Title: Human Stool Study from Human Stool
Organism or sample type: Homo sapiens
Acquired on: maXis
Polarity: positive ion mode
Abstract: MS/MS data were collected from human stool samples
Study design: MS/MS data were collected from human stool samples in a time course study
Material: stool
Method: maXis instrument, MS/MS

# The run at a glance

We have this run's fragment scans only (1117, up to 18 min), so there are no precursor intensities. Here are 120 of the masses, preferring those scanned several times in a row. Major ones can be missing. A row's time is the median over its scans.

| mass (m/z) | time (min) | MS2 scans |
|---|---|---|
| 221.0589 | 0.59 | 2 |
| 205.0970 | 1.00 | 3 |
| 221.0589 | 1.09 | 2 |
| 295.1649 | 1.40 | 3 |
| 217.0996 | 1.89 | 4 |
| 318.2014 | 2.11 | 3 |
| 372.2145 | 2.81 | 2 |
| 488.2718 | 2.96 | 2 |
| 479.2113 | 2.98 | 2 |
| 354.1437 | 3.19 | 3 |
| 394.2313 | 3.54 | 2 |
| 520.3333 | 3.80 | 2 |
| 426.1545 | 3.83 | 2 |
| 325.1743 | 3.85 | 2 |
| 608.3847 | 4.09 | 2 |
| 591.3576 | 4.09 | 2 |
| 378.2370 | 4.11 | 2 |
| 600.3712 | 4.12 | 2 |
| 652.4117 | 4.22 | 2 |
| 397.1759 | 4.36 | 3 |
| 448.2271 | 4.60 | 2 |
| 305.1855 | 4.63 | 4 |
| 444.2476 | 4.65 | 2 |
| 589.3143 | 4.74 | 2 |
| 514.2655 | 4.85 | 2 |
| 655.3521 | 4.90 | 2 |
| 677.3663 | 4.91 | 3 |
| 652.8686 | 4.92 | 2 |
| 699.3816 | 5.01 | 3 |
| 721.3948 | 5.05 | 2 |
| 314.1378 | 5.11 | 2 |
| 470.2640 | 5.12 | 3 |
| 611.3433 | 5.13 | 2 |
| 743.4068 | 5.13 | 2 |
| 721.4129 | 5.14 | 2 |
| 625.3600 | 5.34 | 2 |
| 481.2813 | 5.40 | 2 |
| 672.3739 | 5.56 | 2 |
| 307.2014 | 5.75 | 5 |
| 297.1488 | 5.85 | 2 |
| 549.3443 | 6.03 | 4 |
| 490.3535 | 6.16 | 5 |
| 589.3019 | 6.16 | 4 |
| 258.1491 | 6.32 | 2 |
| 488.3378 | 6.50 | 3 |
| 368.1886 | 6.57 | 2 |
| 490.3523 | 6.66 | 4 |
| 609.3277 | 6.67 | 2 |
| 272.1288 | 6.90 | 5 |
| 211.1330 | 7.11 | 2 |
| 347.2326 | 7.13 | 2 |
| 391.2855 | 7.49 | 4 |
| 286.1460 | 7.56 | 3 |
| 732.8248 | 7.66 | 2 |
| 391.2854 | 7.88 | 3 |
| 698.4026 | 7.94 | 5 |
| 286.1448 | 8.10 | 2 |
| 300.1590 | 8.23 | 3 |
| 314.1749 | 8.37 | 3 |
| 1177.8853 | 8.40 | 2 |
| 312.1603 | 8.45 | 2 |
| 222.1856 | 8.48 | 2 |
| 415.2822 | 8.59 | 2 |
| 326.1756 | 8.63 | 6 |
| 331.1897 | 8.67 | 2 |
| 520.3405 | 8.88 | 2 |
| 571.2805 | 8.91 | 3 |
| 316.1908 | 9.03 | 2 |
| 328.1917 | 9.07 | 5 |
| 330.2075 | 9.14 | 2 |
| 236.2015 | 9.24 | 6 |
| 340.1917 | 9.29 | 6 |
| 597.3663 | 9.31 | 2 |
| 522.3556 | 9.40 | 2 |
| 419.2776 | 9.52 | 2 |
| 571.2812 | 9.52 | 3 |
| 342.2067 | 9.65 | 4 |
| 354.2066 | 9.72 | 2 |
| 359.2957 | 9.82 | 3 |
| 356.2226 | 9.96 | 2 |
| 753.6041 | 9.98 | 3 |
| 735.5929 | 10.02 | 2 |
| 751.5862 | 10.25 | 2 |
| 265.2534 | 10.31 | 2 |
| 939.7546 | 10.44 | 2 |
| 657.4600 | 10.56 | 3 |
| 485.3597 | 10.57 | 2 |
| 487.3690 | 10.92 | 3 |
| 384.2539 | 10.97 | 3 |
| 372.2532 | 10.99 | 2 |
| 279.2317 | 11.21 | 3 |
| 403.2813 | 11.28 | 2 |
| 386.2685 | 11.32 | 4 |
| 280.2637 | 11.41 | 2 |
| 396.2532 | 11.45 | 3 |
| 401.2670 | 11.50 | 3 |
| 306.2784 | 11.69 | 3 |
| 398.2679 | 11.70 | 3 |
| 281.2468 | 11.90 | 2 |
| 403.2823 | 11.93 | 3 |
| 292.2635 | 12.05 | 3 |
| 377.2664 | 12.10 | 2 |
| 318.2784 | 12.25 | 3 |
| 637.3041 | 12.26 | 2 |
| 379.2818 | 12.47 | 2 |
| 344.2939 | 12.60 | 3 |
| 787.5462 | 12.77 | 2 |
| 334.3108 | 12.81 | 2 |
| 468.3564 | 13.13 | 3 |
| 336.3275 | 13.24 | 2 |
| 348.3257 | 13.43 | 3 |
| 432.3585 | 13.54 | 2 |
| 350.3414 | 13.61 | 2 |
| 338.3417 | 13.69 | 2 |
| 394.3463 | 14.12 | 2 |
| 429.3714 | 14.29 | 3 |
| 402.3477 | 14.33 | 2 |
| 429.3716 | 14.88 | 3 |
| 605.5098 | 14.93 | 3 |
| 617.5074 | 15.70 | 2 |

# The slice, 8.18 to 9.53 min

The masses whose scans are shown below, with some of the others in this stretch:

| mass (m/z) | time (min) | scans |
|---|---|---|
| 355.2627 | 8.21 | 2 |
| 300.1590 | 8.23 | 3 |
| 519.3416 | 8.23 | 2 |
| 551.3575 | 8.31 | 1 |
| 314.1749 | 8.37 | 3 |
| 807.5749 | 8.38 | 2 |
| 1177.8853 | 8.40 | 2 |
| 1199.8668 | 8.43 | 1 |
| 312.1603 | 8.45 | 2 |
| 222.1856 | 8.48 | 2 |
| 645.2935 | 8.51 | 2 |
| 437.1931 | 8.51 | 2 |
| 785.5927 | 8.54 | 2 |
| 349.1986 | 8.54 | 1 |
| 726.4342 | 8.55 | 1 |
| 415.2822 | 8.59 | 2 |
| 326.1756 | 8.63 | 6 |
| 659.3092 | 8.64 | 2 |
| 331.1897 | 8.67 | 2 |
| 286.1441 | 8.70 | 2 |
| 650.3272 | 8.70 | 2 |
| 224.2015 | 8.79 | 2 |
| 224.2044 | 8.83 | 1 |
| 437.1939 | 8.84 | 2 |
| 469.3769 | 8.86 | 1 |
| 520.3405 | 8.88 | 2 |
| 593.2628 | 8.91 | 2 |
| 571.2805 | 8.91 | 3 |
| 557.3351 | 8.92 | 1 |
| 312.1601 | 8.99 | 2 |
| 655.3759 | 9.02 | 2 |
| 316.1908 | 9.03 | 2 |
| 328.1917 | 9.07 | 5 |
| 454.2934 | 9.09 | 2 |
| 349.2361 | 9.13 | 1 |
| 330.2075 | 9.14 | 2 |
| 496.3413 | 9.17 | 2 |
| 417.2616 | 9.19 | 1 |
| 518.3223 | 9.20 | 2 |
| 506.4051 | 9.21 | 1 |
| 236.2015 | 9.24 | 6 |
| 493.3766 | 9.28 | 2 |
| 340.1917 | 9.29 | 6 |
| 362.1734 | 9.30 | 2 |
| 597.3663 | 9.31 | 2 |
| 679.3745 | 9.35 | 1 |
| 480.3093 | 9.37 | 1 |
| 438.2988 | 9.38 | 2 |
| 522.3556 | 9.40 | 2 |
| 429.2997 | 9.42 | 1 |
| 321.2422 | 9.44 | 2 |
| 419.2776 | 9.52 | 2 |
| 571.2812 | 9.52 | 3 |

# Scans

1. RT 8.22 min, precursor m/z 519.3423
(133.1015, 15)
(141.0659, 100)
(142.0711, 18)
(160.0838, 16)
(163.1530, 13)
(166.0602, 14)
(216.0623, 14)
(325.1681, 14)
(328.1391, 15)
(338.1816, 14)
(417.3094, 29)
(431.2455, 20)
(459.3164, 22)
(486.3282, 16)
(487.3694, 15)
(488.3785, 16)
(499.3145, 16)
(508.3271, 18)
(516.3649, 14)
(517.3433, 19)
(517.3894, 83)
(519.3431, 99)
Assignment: Fragments with one fitting formula: 141.0659 C6H9N2O2+, 133.1015 C10H13+.

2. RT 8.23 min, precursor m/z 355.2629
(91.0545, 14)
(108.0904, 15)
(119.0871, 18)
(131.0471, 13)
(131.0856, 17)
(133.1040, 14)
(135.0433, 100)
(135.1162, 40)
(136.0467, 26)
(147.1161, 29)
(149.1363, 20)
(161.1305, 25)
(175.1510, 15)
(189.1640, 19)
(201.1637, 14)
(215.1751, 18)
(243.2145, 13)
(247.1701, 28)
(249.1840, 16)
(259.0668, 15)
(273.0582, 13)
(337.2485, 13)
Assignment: Tentative composition C24H35O2+. Much of the strong signal is not assigned to this ion.

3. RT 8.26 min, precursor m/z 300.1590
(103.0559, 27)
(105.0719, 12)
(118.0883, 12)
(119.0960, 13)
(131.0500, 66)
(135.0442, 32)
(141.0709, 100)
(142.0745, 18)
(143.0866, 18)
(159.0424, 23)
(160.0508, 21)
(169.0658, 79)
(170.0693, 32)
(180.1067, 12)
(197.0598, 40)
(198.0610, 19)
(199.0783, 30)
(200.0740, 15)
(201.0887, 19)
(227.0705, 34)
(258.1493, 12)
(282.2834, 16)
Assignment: Precursor loses C2H2O to 258.1493. Fragments with one fitting formula: 143.0866 C11H11+, 141.0709 C11H9+.

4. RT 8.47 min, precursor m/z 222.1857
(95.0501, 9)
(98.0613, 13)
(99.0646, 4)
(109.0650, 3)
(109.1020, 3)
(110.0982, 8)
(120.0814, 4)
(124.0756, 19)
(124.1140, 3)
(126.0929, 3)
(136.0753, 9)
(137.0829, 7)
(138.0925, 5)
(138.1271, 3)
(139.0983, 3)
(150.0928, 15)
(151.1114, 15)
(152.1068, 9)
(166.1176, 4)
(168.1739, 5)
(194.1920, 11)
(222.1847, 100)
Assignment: Probably FA 10:2 amide of pyrrolidine, C14H23NO, as [M+H]+.
Assigned peaks: 95.0501 = C6H7O+ (loss of C8H17N) | 98.0613 = C5H8NO+ (loss of C9H16) | 109.0650 = C7H9O+ (loss of C7H15N) | 109.1020 = C8H13+ (loss of C6H11NO) | 120.0814 = C8H10N+ (loss of C6H14O) | 124.0756 = C7H10NO+ (loss of C7H14) | 126.0929 = C7H12NO+ (loss of C7H12) | 136.0753 = C8H10NO+ (loss of C6H14) | 137.0829 = C8H11NO+• | 138.0925 = C8H12NO+ (loss of C6H12) | 138.1271 = C9H16N+ (loss of C5H8O) | 150.0928 = C9H12NO+ (loss of C5H12) | 151.1114 = C10H15O+ (loss of C4H9N) | 152.1068 = C9H14NO+ (loss of C5H10) | 168.1739 = C11H22N+ (loss of C3H2O) | 194.1920 = C13H24N+ (loss of CO) | 222.1847 = precursor

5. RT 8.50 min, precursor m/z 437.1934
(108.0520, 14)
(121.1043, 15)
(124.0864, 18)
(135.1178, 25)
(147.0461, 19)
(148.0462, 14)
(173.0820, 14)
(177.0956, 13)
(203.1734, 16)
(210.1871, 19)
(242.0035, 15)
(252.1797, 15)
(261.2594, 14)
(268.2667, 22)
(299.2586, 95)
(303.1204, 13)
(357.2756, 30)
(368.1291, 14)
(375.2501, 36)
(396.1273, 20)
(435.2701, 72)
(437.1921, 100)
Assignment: Tentative composition C24H30NaO6+. A better scan would help confirm this. Much of the strong signal is not assigned to this ion.

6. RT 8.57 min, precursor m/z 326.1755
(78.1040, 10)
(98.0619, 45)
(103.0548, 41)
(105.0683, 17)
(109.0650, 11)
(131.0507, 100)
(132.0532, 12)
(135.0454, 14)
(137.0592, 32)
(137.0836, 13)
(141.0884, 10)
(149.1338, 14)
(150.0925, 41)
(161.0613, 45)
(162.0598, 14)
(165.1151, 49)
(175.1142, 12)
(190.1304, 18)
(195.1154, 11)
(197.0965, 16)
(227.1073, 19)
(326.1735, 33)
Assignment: C20H24NO3+; most likely C20H23NO3 as [M+H]+. No structure assigned.
Assigned peaks: 103.0548 = C8H7+ | 109.0650 = C7H9O+ | 131.0507 = C9H7O+ (loss of C11H17NO2) | 135.0454 = C8H7O2+ (loss of C12H17NO) | 137.0592 = C8H9O2+ (loss of C12H15NO) | 137.0836 = C8H11NO+• | 149.1338 = C11H17+ (loss of C9H7NO3) | 150.0925 = C9H12NO+ (loss of C11H12O2) | 161.0613 = C10H9O2+ (loss of C10H15NO) | 165.1151 = C10H15NO+• | 197.0965 = C14H13O+ (loss of C6H11NO2) | 227.1073 = C15H15O2+ (loss of C5H9NO) | 326.1735 = precursor
Chance of each structure for C20H23NO3 [M+H]+: O=C(C=CC=CCCC=Cc1ccc2c(c1)OCO2)N1CCCC1 0.33 | CCOC(CNC(=O)C=Cc1ccccc1)c1ccc(OC)cc1 0.06 | CC1=CC(=O)C=C(C)C1(NC(=O)C=Cc1ccccc1)OC(C)C 0.03 | other 0.58

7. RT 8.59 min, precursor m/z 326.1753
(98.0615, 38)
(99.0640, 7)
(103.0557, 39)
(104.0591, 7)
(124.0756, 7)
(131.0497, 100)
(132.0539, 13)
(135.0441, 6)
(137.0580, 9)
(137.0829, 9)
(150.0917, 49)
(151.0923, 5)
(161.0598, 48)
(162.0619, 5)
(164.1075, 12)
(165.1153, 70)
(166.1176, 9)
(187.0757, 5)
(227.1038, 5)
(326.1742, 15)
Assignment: Tentatively O=C(C=CC=CCCC=Cc1ccc2c(c1)OCO2)N1CCCC1 (C20H23NO3, [M+H]+). Likely class: Benzodioxoles.
Assigned peaks: 98.0615 = C5H8NO+ | 103.0557 = C8H7+ | 124.0756 = C7H10NO+ | 131.0497 = C9H7O+ (loss of C11H17NO2) | 135.0441 = C8H7O2+ (loss of C12H17NO) | 150.0917 = C9H12NO+ (loss of C11H12O2) | 161.0598 = C10H9O2+ (loss of C10H15NO) | 164.1075 = C10H14NO+ (loss of C10H10O2) | 165.1153 = C10H15NO+• | 187.0757 = C12H11O2+ (loss of C8H13NO) | 326.1742 = precursor
Chance of each structure for C20H23NO3 [M+H]+: O=C(C=CC=CCCC=Cc1ccc2c(c1)OCO2)N1CCCC1 0.68 | other 0.32

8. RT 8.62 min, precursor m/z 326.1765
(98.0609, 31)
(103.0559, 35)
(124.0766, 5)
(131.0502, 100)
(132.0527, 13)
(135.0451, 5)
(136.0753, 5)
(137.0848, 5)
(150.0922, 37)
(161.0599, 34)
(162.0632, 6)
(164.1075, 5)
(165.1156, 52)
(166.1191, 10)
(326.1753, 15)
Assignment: Tentatively O=C(C=CC=CCCC=Cc1ccc2c(c1)OCO2)N1CCCC1 (C20H23NO3, [M+H]+). Likely class: Benzodioxoles.
Assigned peaks: 98.0609 = C5H8NO+ | 124.0766 = C7H10NO+ | 131.0502 = C9H7O+ (loss of C11H17NO2) | 135.0451 = C8H7O2+ (loss of C12H17NO) | 136.0753 = C8H10NO+ (loss of C12H14O2) | 150.0922 = C9H12NO+ (loss of C11H12O2) | 161.0599 = C10H9O2+ (loss of C10H15NO) | 164.1075 = C10H14NO+ (loss of C10H10O2) | 165.1156 = C10H15NO+• | 326.1753 = precursor
Chance of each structure for C20H23NO3 [M+H]+: O=C(C=CC=CCCC=Cc1ccc2c(c1)OCO2)N1CCCC1 0.69 | other 0.31

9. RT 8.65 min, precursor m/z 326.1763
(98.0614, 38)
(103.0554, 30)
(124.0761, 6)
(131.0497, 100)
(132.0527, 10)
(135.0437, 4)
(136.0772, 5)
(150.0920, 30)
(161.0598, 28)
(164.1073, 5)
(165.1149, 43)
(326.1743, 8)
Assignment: Tentatively O=C(C=CC=CCCC=Cc1ccc2c(c1)OCO2)N1CCCC1 (C20H23NO3, [M+H]+). Likely class: Benzodioxoles.
Assigned peaks: 98.0614 = C5H8NO+ | 103.0554 = C8H7+ | 124.0761 = C7H10NO+ | 131.0497 = C9H7O+ (loss of C11H17NO2) | 135.0437 = C8H7O2+ (loss of C12H17NO) | 136.0772 = C8H10NO+ (loss of C12H14O2) | 150.0920 = C9H12NO+ (loss of C11H12O2) | 161.0598 = C10H9O2+ (loss of C10H15NO) | 164.1073 = C10H14NO+ (loss of C10H10O2) | 165.1149 = C10H15NO+• | 326.1743 = precursor
Chance of each structure for C20H23NO3 [M+H]+: O=C(C=CC=CCCC=Cc1ccc2c(c1)OCO2)N1CCCC1 0.70 | other 0.30

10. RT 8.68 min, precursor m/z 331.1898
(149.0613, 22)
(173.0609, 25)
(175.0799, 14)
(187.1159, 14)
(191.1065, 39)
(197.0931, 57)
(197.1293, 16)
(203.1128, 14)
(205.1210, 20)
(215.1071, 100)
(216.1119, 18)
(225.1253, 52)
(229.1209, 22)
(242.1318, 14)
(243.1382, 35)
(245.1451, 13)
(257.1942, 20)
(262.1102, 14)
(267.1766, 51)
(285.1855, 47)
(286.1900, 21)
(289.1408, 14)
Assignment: Composition C20H27O4+; not identified further. A better scan would help confirm this.
Assigned peaks: 149.0613 = C9H9O2+ (loss of C11H18O2) | 173.0609 = C11H9O2+ (loss of C9H18O2) | 191.1065 = C12H15O2+ (loss of C8H12O2) | 215.1071 = C14H15O2+ (loss of C6H12O2) | 242.1318 = C16H18O2+• | 243.1382 = C16H19O2+ (loss of C4H8O2) | 267.1766 = C19H23O+ (loss of CH2O2 + H2O) | 285.1855 = C19H25O2+ (loss of CH2O2)
Chance of each structure for C20H26O4 [M+H]+: Carnosol, CC(C)c1cc2c(c(O)c1O)C13CCCC(C)(C)C1CC2OC3=O 0.24 | CC(C)c1cc(O)c2c(c1O)C1CC3C(C)(C)CCCC23C(=O)O1 0.05 | other 0.71

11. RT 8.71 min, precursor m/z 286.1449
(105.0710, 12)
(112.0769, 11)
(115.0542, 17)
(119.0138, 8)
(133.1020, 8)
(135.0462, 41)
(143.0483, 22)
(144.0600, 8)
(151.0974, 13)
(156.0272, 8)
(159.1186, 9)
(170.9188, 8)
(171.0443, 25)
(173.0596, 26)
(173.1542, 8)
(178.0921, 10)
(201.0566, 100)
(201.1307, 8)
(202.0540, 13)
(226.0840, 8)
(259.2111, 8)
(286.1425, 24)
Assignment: Tentatively Piperine, O=C(C=CC=Cc1ccc2c(c1)OCO2)N1CCCCC1 (C17H19NO3, [M+H]+). Likely class: Benzodioxoles.
Assigned peaks: 105.0710 = C8H9+ (loss of C9H11NO3) | 112.0769 = C6H10NO+ (loss of C11H10O2) | 115.0542 = C9H7+ (loss of C8H13NO3) | 133.1020 = C10H13+ (loss of C7H7NO3) | 143.0483 = C10H7O+ (loss of C7H13NO2) | 171.0443 = C11H7O2+ (loss of C6H13NO) | 173.0596 = C11H9O2+ (loss of C6H11NO) | 201.0566 = C12H9O3+ (loss of C5H11N) | 286.1425 = precursor
Chance of each structure for C17H19NO3 [M+H]+: Piperine, O=C(C=CC=Cc1ccc2c(c1)OCO2)N1CCCCC1 0.56 | CC1CCCN1C(=O)C=CC=Cc1ccc2c(c1)OCO2 0.04 | other 0.40

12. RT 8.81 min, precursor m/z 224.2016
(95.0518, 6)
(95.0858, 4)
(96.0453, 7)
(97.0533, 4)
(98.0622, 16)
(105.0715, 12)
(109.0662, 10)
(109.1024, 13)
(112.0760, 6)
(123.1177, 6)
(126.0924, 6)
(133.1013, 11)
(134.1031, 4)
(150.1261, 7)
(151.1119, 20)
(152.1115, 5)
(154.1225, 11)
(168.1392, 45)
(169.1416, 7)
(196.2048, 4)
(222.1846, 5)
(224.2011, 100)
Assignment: C14H26NO+; most likely C14H25NO as [M+H]+. No structure assigned.
Assigned peaks: 95.0858 = C7H11+ (loss of C7H15NO) | 96.0453 = C5H6NO+ (loss of C9H20) | 109.0662 = C7H9O+ (loss of C7H17N) | 109.1024 = C8H13+ (loss of C6H13NO) | 112.0760 = C6H10NO+ (loss of C8H16) | 123.1177 = C9H15+ (loss of C5H11NO) | 126.0924 = C7H12NO+ (loss of C7H14) | 151.1119 = C10H15O+ (loss of C4H11N) | 154.1225 = C9H16NO+ (loss of C5H10) | 168.1392 = C10H18NO+ (loss of C4H8) | 224.2011 = precursor

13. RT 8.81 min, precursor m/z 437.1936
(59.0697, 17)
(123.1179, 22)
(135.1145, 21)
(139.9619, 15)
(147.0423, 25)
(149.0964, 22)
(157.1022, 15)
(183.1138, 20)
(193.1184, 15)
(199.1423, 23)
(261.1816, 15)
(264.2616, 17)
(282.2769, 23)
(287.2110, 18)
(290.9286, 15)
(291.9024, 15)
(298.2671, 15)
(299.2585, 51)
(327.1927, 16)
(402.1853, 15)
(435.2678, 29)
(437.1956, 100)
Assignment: Composition C24H30NaO6+; not identified further. This ion alone may not settle the call. Much of the strong signal is not assigned to this ion.

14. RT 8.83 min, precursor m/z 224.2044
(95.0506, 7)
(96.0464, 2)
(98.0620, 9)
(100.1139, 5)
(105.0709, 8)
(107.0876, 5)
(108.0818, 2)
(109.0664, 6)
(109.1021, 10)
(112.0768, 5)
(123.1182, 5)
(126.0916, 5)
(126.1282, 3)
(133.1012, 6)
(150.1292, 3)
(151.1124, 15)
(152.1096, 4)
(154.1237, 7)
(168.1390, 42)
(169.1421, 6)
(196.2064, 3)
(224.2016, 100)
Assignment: Not annotated.

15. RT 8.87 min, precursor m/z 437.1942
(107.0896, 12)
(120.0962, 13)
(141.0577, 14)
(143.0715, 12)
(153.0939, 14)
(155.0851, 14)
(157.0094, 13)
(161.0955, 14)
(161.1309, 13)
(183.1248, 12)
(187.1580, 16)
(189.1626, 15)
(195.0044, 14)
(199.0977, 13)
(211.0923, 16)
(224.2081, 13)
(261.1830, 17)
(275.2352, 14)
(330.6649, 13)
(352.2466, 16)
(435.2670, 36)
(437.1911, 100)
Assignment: Composition C24H30NaO6+; not identified further. This ion alone may not settle the call. Much of the strong signal is not assigned to this ion.

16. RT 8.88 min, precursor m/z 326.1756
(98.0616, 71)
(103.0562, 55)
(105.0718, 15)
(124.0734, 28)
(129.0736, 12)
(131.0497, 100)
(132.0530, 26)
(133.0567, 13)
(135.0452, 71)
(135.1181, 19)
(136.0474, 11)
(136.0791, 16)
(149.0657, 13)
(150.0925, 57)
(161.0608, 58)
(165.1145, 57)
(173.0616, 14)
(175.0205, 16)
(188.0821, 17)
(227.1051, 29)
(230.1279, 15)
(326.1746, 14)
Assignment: Composition C20H24NO3+; not identified further. A better scan would help confirm this.

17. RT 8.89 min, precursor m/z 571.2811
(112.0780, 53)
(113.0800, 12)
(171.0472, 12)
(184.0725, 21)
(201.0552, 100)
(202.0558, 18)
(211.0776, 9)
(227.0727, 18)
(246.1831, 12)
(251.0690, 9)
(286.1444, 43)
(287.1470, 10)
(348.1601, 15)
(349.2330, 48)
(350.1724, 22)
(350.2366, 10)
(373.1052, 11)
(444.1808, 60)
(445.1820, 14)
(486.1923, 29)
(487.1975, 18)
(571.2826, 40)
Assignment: C34H39N2O6+; most likely C34H38N2O6 as [M+H]+. No structure assigned. A better scan would help confirm this.
Assigned peaks: 201.0552 = C12H9O3+ | 227.0727 = C17H9N+• | 251.0690 = C16H11O3+ | 286.1444 = C17H20NO3+ | 348.1601 = C22H22NO3+ | 350.1724 = C19H26O6+• | 373.1052 = C23H17O5+ (loss of C11H22N2O) | 444.1808 = C27H26NO5+ (loss of C7H13NO) | 486.1923 = C29H28NO6+ (loss of C5H11N) | 487.1975 = C29H29NO6+• | 571.2826 = precursor
Chance of each structure for C34H38N2O6 [M+H]+: Pipercyclobutanamide A(rel), O=C(C=CC1C(C=Cc2ccc3c(c2)OCO3)C(C(=O)N2CCCCC2)C1c1ccc2c(c1)OCO2)N1CCCCC1 0.10 | O=C(C=CC1C(c2ccc3c(c2)OCO3)C=CC(C(=O)N2CCCCC2)C1c1ccc2c(c1)OCO2)N1CCCCC1 0.07 | O=C(C=CC1C(c2ccc3c(c2)OCO3)C(C=CC(=O)N2CCCCC2)C1c1ccc2c(c1)OCO2)N1CCCCC1 0.04 | O=C(C1C=CC(c2ccc3c(c2)OCO3)C(C=Cc2ccc3c(c2)OCO3)C1C(=O)N1CCCCC1)N1CCCCC1 0.04 | other 0.75

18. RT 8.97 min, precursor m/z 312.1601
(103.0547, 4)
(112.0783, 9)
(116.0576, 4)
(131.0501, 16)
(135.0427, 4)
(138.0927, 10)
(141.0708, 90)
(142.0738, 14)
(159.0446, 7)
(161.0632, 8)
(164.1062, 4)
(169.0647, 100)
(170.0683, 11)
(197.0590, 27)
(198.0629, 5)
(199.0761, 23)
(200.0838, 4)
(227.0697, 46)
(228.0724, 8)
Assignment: [M+H]+ of C19H21NO3, probably Piperettine, O=C(C=CC=CC=Cc1ccc2c(c1)OCO2)N1CCCCC1. Likely class: Benzodioxoles.
Assigned peaks: 103.0547 = C8H7+ | 131.0501 = C9H7O+ (loss of C10H15NO2) | 138.0927 = C8H12NO+ (*C=CC(=O)N1CCCCC1) | 141.0708 = C11H9+ (loss of C8H13NO3) | 159.0446 = C10H7O2+ (loss of C9H15NO) | 164.1062 = C10H14NO+ (*C=CC=CC(=O)N1CCCCC1) | 169.0647 = C12H9O+ (loss of C7H13NO2) | 197.0590 = C13H9O2+ (loss of C6H13NO) | 199.0761 = C13H11O2+ (*C=CC=CC=Cc1ccc2c(c1)OCO2) | 227.0697 = C14H11O3+ (*C(=O)C=CC=CC=Cc1ccc2c(c1)OCO2)
Chance of each structure for C19H21NO3 [M+H]+: Piperettine, O=C(C=CC=CC=Cc1ccc2c(c1)OCO2)N1CCCCC1 0.70 | other 0.30

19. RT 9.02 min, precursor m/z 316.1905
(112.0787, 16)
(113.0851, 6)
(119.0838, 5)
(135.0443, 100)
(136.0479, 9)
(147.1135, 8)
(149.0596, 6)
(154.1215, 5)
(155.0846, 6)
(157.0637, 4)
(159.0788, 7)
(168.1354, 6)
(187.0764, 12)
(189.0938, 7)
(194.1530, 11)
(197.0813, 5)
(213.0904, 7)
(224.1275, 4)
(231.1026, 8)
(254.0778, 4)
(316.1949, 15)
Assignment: C19H26NO3+; most likely C19H25NO3 as [M+H]+. No structure assigned. A better scan would help confirm this.
Assigned peaks: 135.0443 = C8H7O2+ (loss of C11H19NO) | 149.0596 = C9H9O2+ (loss of C10H17NO) | 187.0764 = C12H11O2+ (loss of C7H15NO) | 194.1530 = C12H20NO+ (loss of C7H6O2) | 213.0904 = C14H13O2+ (loss of C5H13NO) | 224.1275 = C12H18NO3+ (loss of C7H8) | 231.1026 = C14H15O3+ (loss of C5H11N) | 316.1949 = precursor

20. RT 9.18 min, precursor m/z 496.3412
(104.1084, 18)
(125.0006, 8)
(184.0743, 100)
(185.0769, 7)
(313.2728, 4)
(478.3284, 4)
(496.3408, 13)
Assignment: LPC 16:0, C24H50NO7P, [M+H]+; lysophosphatidylcholine by its class-specific fragments.
Assigned peaks: 104.1084 = C5H14NO+ | 125.0006 = C2H6O4P+ | 184.0743 = C5H15NO4P+ | 313.2728 = C19H37O3+ (loss of C5H14NO4P) | 478.3284 = C24H49NO6P+ (loss of H2O) | 496.3408 = precursor

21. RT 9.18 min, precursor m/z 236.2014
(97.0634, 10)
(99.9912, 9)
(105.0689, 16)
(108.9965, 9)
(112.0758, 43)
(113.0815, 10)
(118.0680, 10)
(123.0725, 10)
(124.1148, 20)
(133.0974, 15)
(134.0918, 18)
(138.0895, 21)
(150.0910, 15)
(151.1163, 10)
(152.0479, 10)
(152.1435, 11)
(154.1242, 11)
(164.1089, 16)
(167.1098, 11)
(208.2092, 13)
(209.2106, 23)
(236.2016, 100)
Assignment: Tentative composition C15H26NO+.

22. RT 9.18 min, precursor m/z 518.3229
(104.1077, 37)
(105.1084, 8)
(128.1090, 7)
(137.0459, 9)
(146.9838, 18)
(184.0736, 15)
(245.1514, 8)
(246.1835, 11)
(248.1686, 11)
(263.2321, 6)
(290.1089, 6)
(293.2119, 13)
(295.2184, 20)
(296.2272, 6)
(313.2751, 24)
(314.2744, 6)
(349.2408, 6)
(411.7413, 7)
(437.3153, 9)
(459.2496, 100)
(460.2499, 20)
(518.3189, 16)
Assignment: Appears at about the same time as scan 20, and the two masses fit one molecule, C24H50NO7P, as [M+H]+ there and [M+Na]+ here. Probably LPC 16:0, C24H50NO7P, as [M+Na]+.
Assigned peaks: 104.1077 = C5H14NO+ | 146.9838 = C4H4O4P+ | 313.2751 = C19H37O3+ | 349.2408 = C21H33O4+ | 459.2496 = C21H41NaO7P+ (loss of C3H9N) | 518.3189 = precursor

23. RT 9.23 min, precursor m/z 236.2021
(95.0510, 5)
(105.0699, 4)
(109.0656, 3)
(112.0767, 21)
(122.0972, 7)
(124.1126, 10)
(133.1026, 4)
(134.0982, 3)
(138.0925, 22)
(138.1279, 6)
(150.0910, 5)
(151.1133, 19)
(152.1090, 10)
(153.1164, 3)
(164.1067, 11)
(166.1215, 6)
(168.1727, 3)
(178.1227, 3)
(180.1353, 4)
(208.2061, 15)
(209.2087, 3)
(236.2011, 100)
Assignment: Probably FA 10:2 amide of piperidine, C15H25NO, as [M+H]+.
Assigned peaks: 105.0699 = C8H9+ (loss of C7H17NO) | 109.0656 = C7H9O+ (loss of C8H17N) | 112.0767 = C6H10NO+ (loss of C9H16) | 122.0972 = C8H12N+ (loss of C7H14O) | 124.1126 = C8H14N+ (loss of C7H12O) | 133.1026 = C10H13+ (loss of C5H13NO) | 138.0925 = C8H12NO+ (loss of C7H14) | 138.1279 = C9H16N+ (loss of C6H10O) | 150.0910 = C9H12NO+ (loss of C6H14) | 151.1133 = C10H15O+ (loss of C5H11N) | 164.1067 = C10H14NO+ (loss of C5H12) | 178.1227 = C11H16NO+ (loss of C4H10) | 208.2061 = C14H26N+ (loss of CO) | 236.2011 = precursor

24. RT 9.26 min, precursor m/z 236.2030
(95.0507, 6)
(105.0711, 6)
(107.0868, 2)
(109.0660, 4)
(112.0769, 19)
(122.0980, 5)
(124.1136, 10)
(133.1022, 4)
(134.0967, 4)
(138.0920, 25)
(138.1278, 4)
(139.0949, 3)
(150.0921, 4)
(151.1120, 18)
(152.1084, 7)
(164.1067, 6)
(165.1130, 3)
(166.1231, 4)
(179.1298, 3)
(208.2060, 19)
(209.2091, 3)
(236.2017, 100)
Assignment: Tentatively the lipid FA 10:2 amide of piperidine (C15H25NO, [M+H]+). A better scan would help confirm this.
Assigned peaks: 95.0507 = C6H7O+ (loss of C9H19N) | 105.0711 = C8H9+ (loss of C7H17NO) | 107.0868 = C8H11+ (loss of C7H15NO) | 109.0660 = C7H9O+ (loss of C8H17N) | 112.0769 = C6H10NO+ (loss of C9H16) | 122.0980 = C8H12N+ (loss of C7H14O) | 124.1136 = C8H14N+ (loss of C7H12O) | 133.1022 = C10H13+ (loss of C5H13NO) | 134.0967 = C9H12N+ (loss of C6H14O) | 138.0920 = C8H12NO+ (loss of C7H14) | 138.1278 = C9H16N+ (loss of C6H10O) | 150.0921 = C9H12NO+ (loss of C6H14) | 151.1120 = C10H15O+ (loss of C5H11N) | 152.1084 = C9H14NO+ (loss of C6H12) | 164.1067 = C10H14NO+ (loss of C5H12) | 166.1231 = C10H16NO+ (loss of C5H10) | 179.1298 = C11H17NO+• | 208.2060 = C14H26N+ (loss of CO) | 236.2017 = precursor

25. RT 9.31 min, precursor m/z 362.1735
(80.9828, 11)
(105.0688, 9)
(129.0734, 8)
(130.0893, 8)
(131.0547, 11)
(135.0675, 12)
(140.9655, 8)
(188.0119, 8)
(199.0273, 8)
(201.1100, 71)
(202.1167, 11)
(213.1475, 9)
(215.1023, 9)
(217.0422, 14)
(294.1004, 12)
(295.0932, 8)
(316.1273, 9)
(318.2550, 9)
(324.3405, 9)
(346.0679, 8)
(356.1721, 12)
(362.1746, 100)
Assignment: Composition C21H25NNaO3+; not identified further. This ion alone may not settle the call.

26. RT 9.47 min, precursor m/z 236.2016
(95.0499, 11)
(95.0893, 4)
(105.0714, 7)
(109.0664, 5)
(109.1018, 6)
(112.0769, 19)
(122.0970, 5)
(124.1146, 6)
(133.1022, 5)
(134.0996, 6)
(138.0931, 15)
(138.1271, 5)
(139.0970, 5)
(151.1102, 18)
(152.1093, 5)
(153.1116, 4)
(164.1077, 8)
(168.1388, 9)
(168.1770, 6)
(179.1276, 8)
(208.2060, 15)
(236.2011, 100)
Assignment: Probably FA 10:2 amide of piperidine, C15H25NO, as [M+H]+.

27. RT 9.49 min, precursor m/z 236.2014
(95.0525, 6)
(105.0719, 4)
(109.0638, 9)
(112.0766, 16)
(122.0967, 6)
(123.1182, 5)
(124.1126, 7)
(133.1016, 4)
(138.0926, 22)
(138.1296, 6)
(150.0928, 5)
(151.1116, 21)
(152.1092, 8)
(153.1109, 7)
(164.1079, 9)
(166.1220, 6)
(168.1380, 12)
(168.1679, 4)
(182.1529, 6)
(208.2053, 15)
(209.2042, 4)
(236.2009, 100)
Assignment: Probably FA 10:2 amide of piperidine, C15H25NO, as [M+H]+.
Assigned peaks: 109.0638 = C7H9O+ (loss of C8H17N) | 112.0766 = C6H10NO+ (loss of C9H16) | 122.0967 = C8H12N+ (loss of C7H14O) | 123.1182 = C9H15+ (loss of C6H11NO) | 124.1126 = C8H14N+ (loss of C7H12O) | 133.1016 = C10H13+ (loss of C5H13NO) | 138.0926 = C8H12NO+ (loss of C7H14) | 150.0928 = C9H12NO+ (loss of C6H14) | 151.1116 = C10H15O+ (loss of C5H11N) | 164.1079 = C10H14NO+ (loss of C5H12) | 166.1220 = C10H16NO+ (loss of C5H10) | 168.1380 = C10H18NO+ (loss of C5H8) | 208.2053 = C14H26N+ (loss of CO) | 236.2009 = precursor

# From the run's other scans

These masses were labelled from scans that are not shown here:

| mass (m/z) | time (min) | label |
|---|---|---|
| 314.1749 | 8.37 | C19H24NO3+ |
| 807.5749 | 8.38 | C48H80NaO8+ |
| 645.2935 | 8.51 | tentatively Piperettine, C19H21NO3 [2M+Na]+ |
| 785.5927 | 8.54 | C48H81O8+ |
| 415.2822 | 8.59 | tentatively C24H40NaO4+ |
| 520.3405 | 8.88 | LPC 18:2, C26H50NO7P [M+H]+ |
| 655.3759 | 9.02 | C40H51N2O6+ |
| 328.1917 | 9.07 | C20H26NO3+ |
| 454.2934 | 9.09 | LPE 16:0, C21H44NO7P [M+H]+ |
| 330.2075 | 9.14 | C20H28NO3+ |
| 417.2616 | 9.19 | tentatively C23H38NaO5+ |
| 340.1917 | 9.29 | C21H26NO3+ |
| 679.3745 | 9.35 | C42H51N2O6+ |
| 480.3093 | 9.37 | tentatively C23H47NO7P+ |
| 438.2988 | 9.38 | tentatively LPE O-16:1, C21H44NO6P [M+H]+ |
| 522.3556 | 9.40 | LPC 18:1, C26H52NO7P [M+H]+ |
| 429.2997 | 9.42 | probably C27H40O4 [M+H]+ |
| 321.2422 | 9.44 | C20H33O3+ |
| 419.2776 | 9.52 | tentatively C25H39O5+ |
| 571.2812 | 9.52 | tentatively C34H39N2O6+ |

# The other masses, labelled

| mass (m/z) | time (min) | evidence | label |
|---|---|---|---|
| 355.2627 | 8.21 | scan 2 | tentatively C24H35O2+ (the spectrum may be mixed) |
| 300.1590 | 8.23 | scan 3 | not assigned |
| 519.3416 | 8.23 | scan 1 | not assigned |
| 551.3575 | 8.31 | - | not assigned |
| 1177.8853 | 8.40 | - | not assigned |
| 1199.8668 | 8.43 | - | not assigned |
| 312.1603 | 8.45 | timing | probably [M+H]+ of the molecule that gives 645.2935 (tentatively Piperettine) |
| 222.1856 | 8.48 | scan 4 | likely FA 10:2 amide of pyrrolidine, C14H23NO [M+H]+ |
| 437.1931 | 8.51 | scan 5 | tentatively C24H30NaO6+ (the spectrum may be mixed) |
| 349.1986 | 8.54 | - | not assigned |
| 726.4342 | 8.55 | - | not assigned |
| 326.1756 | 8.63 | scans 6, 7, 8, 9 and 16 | tentatively O=C(C=CC=CCCC=Cc1ccc2c(c1)OCO2)N1CCCC1, C20H23NO3 [M+H]+ |
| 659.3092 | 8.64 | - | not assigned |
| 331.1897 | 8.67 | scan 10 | probably C20H27O4+ |
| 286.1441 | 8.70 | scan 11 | tentatively Piperine, C17H19NO3 [M+H]+ |
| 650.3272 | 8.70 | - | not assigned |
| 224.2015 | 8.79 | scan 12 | probably C14H25NO [M+H]+ |
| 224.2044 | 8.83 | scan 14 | not assigned |
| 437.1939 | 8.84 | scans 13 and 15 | probably C24H30NaO6+ (the spectrum may be mixed) |
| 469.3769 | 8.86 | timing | probably [2M+Na]+ of the molecule that gives 224.2015 (C14H25NO) |
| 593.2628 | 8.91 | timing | probably [M+Na]+ of the molecule that gives 571.2805 (C34H38N2O6) |
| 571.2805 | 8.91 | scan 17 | probably C34H38N2O6 [M+H]+ |
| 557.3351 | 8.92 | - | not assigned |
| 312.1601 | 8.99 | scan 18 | likely Piperettine, C19H21NO3 [M+H]+ |
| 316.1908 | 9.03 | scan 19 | probably C19H25NO3 [M+H]+ |
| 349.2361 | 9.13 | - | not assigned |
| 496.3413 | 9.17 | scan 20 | LPC 16:0, C24H50NO7P [M+H]+ |
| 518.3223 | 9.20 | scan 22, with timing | probably [M+Na]+ of the molecule that gives 496.3413 (LPC 16:0) |
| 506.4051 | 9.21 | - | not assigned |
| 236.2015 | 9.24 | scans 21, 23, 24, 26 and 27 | likely FA 10:2 amide of piperidine, C15H25NO [M+H]+ |
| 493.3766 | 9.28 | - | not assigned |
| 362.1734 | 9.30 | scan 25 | probably C21H25NNaO3+ |
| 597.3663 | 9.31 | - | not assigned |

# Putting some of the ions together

- At 8.51 min, 2 masses probably come from one molecule, tentatively Piperettine (C19H21NO3): 645.2935 [2M+Na]+ and 312.1603 [M+H]+.
- At 8.79 min, 2 masses probably come from one molecule, C14H25NO: 224.2015 [M+H]+ and 469.3769 [2M+Na]+.
- At 8.91 min, 2 masses probably come from one molecule, C34H38N2O6: 571.2805 [M+H]+ and 593.2628 [M+Na]+.
- At 9.17 min, 2 masses probably come from one molecule, LPC 16:0 (C24H50NO7P): 496.3413 [M+H]+ and 518.3223 [M+Na]+.